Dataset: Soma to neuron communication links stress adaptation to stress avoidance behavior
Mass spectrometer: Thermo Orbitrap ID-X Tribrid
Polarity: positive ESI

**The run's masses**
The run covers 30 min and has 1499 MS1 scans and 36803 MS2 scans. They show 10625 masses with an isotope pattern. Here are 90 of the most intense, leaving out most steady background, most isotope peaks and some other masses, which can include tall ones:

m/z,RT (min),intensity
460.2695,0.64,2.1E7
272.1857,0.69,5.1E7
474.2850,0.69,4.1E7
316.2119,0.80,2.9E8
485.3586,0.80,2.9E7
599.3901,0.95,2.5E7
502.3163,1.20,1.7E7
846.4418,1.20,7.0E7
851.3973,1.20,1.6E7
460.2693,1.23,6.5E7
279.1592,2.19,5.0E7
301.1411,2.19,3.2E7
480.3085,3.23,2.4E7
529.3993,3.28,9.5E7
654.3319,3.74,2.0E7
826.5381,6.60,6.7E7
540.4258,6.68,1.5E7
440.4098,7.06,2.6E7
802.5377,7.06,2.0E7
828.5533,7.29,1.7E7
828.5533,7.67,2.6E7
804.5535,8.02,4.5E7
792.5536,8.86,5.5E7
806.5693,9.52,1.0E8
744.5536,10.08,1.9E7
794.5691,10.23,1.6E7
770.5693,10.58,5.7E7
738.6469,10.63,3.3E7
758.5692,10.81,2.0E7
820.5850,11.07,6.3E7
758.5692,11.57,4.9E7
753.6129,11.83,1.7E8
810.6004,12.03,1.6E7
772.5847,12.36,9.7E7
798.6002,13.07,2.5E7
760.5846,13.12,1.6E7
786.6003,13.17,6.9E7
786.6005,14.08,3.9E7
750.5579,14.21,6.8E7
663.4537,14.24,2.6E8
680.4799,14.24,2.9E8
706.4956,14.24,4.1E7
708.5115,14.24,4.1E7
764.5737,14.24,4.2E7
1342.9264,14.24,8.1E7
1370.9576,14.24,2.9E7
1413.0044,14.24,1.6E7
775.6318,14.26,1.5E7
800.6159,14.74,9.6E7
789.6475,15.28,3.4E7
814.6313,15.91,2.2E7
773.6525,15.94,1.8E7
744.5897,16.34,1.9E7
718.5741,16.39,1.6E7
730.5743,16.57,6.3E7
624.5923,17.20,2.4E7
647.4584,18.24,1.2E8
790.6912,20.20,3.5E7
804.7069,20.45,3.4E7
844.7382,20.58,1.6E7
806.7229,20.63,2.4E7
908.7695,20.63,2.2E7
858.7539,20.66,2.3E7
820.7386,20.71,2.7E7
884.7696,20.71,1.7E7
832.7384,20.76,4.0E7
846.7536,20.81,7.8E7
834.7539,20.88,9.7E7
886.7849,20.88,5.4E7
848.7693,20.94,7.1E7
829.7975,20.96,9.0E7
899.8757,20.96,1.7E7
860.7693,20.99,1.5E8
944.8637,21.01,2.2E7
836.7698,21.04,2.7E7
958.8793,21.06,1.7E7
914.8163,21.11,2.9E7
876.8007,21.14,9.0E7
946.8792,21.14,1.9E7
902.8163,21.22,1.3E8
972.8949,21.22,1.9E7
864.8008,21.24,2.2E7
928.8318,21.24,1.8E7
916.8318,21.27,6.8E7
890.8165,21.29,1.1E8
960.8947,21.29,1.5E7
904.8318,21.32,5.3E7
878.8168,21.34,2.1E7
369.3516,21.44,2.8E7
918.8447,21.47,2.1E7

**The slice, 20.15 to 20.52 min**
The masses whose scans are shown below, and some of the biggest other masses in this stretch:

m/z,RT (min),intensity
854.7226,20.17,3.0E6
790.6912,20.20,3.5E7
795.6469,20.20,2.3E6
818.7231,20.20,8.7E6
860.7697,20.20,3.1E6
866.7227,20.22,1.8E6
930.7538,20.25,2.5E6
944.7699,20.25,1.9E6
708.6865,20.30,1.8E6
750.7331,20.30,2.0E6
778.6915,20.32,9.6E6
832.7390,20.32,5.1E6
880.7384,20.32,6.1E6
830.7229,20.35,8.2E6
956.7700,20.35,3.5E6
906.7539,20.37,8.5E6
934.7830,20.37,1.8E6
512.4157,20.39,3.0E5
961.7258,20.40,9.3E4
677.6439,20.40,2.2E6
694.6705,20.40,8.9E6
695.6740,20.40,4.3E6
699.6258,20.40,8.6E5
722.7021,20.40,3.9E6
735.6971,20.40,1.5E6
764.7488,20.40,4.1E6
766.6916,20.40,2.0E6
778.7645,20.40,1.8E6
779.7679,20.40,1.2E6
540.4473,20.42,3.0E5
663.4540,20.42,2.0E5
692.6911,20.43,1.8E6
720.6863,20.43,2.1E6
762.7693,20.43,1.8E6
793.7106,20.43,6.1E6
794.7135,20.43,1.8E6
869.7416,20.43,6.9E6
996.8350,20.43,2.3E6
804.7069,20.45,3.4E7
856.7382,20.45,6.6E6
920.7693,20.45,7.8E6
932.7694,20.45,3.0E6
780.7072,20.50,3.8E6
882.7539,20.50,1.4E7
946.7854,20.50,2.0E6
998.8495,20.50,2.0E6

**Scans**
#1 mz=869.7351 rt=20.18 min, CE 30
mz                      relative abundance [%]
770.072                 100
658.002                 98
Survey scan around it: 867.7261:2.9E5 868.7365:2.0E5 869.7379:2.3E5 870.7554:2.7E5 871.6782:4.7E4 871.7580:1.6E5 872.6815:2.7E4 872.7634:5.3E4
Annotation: The ion is C54H97N2O6+. Another ion of the same compound would help confirm this. Much of the strong signal is not assigned to this ion.

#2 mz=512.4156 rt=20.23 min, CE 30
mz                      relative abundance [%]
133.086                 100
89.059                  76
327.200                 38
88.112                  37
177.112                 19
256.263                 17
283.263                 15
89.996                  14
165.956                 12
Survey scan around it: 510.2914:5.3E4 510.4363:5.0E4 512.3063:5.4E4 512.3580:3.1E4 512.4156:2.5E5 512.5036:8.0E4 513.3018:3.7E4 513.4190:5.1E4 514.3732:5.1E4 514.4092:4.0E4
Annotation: The ion is C26H58NO8+. Confidence 0.99.
Fragment ions: 89.059 C4H9O2+; 133.086 C6H13O3+; 177.112 C8H17O4+; 256.263 C16H34NO+; 327.200 C14H31O8+ (loss of C12H27N)

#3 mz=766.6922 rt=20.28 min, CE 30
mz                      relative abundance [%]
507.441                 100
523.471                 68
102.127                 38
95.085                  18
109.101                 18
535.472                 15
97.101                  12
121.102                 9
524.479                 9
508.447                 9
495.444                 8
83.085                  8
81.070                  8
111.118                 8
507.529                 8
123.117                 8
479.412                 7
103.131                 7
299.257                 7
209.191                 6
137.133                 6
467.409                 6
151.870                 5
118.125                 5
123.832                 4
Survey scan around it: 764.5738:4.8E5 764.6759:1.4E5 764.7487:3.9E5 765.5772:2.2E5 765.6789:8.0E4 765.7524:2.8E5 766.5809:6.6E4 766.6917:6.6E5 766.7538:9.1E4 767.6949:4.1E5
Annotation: The ion is C47H92NO6+. Confidence 1.00. Likely class: Glycerolipids.
Fragment ions: 81.070 C6H9+; 83.085 C6H11+; 95.085 C7H11+; 97.101 C7H13+; 109.101 C8H13+; 121.102 C9H13+; 123.117 C9H15+; 299.257 C18H35O3+; 467.409 C29H55O4+; 507.441 C32H59O4+; 523.471 C33H63O4+; 535.472 C34H63O4+

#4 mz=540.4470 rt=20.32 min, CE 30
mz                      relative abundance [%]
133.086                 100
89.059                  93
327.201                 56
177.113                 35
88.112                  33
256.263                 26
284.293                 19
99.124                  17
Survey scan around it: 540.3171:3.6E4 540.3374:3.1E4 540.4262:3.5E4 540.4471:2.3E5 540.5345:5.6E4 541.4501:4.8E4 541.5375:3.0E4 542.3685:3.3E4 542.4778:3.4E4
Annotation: The ion is C28H62NO8+. Confidence 0.98. Likely class: Organooxygen compounds.
Fragment ions: 256.263 C16H34NO+; 284.293 C18H38NO+; 327.201 C14H31O8+

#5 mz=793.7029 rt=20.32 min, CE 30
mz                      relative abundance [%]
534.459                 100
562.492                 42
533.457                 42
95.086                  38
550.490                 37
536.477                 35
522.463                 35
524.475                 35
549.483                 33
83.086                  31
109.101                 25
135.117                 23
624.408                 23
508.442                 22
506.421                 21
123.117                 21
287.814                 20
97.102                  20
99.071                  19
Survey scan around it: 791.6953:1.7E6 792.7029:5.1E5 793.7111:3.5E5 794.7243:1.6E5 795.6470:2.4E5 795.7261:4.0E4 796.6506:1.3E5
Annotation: The ion is C48H93N2O6+. Another ion of the same compound would help confirm this. Confidence 0.96.
Fragment ions: 83.086 C6H11+; 95.086 C7H11+; 97.102 C7H13+; 109.101 C8H13+; 123.117 C9H15+; 135.117 C10H15+; 506.421 C31H56NO4+; 533.457 C34H61O4+; 549.483 C30H65N2O6+

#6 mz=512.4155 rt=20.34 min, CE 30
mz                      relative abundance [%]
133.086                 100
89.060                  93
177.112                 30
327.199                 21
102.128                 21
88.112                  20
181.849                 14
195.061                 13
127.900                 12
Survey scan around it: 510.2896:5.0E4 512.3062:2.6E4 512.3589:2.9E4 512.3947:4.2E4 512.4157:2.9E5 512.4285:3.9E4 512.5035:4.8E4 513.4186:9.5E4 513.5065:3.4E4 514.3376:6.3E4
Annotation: The ion is C26H58NO8+. Confidence 0.99.
Fragment ions: 89.060 C4H9O2+; 133.086 C6H13O3+; 177.112 C8H17O4+

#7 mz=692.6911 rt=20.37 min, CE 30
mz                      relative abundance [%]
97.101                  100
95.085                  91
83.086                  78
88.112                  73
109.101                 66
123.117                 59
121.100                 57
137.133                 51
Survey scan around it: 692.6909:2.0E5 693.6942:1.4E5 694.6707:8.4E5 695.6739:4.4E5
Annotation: Best ion formula, uncertain: C45H90NO3+. Confidence 0.71.
Fragment ions: 83.086 C6H11+; 95.085 C7H11+; 97.101 C7H13+; 109.101 C8H13+; 121.100 C9H13+; 123.117 C9H15+; 137.133 C10H17+

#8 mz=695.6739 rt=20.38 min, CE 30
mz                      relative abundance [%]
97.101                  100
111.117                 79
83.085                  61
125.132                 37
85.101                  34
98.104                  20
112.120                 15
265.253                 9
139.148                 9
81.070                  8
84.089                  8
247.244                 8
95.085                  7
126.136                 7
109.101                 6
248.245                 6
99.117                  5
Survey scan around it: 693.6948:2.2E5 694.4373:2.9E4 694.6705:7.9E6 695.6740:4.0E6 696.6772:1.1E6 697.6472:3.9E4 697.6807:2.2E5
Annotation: The ion is C44H88NO4+. The selected precursor is its M+1 isotope peak. Confidence 0.95.

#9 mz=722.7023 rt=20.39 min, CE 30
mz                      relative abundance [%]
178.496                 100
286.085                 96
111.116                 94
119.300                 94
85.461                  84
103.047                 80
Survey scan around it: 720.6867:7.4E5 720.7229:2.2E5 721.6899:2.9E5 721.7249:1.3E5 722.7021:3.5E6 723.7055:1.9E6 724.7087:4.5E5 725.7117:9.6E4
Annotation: Best ion formula, uncertain: C46H92NO4+. Another ion of the same compound would help confirm this. Much of the strong signal is not assigned to this ion.

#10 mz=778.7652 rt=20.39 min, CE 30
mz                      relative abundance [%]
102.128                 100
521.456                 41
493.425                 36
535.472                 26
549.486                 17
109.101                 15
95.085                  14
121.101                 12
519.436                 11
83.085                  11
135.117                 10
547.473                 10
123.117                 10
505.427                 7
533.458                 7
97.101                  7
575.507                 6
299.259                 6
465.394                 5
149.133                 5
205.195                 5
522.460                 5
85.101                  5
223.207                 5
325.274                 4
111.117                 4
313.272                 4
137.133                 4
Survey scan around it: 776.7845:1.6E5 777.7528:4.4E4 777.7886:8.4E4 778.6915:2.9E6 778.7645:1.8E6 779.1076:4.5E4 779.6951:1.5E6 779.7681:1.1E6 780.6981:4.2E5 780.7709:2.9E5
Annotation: Best ion formula, uncertain: C50H100NO4+. Confidence 0.75. The spectrum may be mixed.
Fragment ions: 83.085 C6H11+; 85.101 C6H13+; 95.085 C7H11+; 97.101 C7H13+; 109.101 C8H13+; 111.117 C8H15+; 121.101 C9H13+; 123.117 C9H15+; 135.117 C10H15+; 137.133 C10H17+; 149.133 C11H17+; 205.195 C15H25+; 325.274 C20H37O3+

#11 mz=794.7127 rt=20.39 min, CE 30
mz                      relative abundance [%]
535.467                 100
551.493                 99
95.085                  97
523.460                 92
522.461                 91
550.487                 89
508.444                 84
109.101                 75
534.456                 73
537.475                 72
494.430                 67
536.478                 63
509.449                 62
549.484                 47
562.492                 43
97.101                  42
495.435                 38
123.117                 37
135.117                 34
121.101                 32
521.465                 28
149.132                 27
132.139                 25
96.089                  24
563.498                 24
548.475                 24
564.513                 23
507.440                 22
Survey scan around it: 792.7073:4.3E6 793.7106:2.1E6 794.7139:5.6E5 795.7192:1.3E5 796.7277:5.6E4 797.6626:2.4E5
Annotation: By mass alone: 149.132 C11H17+, 135.117 C10H15+, 121.101 C9H13+, 109.101 C8H13+, 97.101 C7H13+, 95.085 C7H11+.

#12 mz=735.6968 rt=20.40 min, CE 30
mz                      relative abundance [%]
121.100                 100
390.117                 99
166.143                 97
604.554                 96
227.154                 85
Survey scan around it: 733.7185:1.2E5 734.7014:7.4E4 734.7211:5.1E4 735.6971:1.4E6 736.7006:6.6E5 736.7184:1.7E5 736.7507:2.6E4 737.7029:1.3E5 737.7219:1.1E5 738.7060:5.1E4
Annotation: The ion is C46H91N2O4+. Another ion of the same compound would help confirm this. Confidence 0.92.
Fragment ions: 121.100 C9H13+; 227.154 C15H19N2+; 604.554 C38H72N2O3+•

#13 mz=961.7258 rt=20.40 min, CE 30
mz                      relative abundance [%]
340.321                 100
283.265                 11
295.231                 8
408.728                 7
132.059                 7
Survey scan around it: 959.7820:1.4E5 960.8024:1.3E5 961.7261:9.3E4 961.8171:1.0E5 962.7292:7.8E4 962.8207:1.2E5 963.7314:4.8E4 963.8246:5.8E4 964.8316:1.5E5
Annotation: The ion is C62H98NaO6+. Another ion of the same compound would help confirm this. Much of the strong signal is not assigned to this ion. The spectrum may be mixed.

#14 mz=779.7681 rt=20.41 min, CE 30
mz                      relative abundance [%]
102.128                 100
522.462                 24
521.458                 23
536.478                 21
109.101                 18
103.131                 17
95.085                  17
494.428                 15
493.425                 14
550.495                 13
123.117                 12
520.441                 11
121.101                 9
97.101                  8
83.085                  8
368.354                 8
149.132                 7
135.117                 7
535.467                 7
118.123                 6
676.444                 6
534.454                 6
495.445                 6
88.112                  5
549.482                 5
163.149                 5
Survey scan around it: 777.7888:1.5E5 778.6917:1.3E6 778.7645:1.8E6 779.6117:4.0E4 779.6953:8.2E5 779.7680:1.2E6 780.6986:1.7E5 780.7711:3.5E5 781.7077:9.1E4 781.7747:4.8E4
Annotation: Best ion formula, uncertain: C50H100NO4+. The selected precursor is its M+1 isotope peak. Confidence 0.74.

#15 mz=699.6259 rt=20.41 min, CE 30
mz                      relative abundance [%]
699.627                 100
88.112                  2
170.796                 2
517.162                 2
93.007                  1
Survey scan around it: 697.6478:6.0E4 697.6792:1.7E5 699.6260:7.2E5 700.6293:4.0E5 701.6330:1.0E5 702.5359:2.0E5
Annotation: The ion is C44H84NaO4+. Another ion of the same compound would help confirm this.

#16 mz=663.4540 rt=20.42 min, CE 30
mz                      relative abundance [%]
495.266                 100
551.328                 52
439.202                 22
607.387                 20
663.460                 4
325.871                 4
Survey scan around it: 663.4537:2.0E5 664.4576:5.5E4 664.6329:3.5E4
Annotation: Neutral formula C42H63O4P ([M+H]+); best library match Tris(2,4-di-tert-butylphenyl)phosphate, SMILES CC(C)(C)c1ccc(OP(=O)(Oc2ccc(C(C)(C)C)cc2C(C)(C)C)Oc2ccc(C(C)(C)C)cc2C(C)(C)C)c(C(C)(C)C)c1.
Fragment ions: 439.202 C26H32O4P+; 495.266 C30H40O4P+ (loss of C12H24); 551.328 C34H48O4P+ (loss of C8H16); 663.460 C42H64O4P+ precursor

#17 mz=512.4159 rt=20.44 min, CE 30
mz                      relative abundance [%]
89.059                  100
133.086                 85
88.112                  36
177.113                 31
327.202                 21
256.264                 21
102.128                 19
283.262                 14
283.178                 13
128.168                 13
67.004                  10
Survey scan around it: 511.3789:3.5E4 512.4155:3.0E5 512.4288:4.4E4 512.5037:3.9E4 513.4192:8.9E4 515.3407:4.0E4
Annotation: The ion is C26H58NO8+. Confidence 0.99. Likely class: Organooxygen compounds.
Fragment ions: 89.059 C4H9O2+; 133.086 C6H13O3+; 177.113 C8H17O4+; 256.264 C16H34NO+; 327.202 C14H31O8+ (loss of C12H27N)

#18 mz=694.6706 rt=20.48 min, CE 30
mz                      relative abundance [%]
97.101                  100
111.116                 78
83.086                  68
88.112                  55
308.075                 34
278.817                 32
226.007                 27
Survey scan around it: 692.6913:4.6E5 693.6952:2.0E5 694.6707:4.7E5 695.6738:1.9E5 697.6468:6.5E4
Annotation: Elutes with scan 15, and the two masses fit one molecule, C44H84O4, as [M+Na]+ there and [M+NH4]+ here. That would make the ion C44H88NO4+.
Fragment ions: 83.086 C6H11+; 97.101 C7H13+; 111.116 C8H15+

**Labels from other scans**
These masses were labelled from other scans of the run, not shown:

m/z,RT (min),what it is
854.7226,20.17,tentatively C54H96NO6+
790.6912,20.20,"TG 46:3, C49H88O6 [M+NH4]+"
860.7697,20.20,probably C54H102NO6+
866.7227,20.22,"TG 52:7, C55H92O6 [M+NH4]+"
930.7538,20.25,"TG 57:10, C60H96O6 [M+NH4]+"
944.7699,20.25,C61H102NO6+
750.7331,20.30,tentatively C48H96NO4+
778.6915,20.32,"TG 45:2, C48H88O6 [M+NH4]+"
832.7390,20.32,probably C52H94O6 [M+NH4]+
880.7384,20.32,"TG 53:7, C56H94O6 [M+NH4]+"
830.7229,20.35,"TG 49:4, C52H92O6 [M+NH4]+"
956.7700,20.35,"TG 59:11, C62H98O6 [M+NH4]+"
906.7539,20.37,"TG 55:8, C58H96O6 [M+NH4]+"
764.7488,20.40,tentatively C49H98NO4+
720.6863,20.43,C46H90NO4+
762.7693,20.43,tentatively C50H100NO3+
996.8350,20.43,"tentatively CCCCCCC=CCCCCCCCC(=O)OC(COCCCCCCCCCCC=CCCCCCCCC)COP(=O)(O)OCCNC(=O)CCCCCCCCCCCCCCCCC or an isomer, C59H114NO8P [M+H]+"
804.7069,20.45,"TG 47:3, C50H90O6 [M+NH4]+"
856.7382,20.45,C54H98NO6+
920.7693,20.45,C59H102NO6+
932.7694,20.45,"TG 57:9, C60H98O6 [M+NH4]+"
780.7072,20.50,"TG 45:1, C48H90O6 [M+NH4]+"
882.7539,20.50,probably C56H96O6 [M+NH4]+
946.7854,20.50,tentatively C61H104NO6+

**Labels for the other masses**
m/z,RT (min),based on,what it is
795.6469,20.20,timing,probably [M+Na]+ of the molecule that gives 790.6912 (TG 46:3)
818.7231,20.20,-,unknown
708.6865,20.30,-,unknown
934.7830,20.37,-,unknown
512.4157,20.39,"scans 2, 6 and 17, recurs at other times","C26H58NO8+ (perhaps background, or a peak's tail)"
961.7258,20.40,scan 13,probably C62H98NaO6+ (the spectrum may be mixed)
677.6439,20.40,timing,probably [M+H]+ of the molecule that gives 699.6258 (C44H84O4)
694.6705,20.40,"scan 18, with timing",probably [M+NH4]+ of the molecule that gives 699.6258 (C44H84O4)
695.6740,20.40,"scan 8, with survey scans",probably an isotope peak of 694.6705
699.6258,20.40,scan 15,"probably C44H84NaO4+, which with 677.6439 and 694.6705 fits [M+Na]+ of C44H84O4"
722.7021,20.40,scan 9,tentatively C46H92NO4+ (the spectrum may be mixed)
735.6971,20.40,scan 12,probably C46H91N2O4+
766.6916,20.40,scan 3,C47H92NO6+
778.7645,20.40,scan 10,tentatively C50H100NO4+ (the spectrum may be mixed)
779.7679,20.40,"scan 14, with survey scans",probably an isotope peak of 778.7645
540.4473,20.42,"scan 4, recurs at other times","C28H62NO8+ (perhaps background, or a peak's tail)"
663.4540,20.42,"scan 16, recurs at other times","putatively Tris(2,4-di-tert-butylphenyl)phosphate, C42H63O4P [M+H]+, usually a lab contaminant (perhaps background, or a peak's tail)"
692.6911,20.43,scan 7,tentatively C45H90NO3+
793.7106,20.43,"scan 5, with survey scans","probably an isotope peak of 792.7072, and not the ion that its scan alone suggests"
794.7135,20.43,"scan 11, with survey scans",probably an isotope peak of 792.7072
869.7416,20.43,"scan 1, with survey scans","probably an isotope peak of 868.7382, and not the ion that its scan alone suggests"
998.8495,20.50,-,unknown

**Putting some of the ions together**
- At 20.20 min, 2 masses probably come from one molecule, TG 46:3 (C49H88O6): 790.6912 [M+NH4]+ and 795.6469 [M+Na]+.
- At 20.40 min, 3 masses probably come from one molecule, C44H84O4: 699.6258 [M+Na]+, 677.6439 [M+H]+ and 694.6705 [M+NH4]+.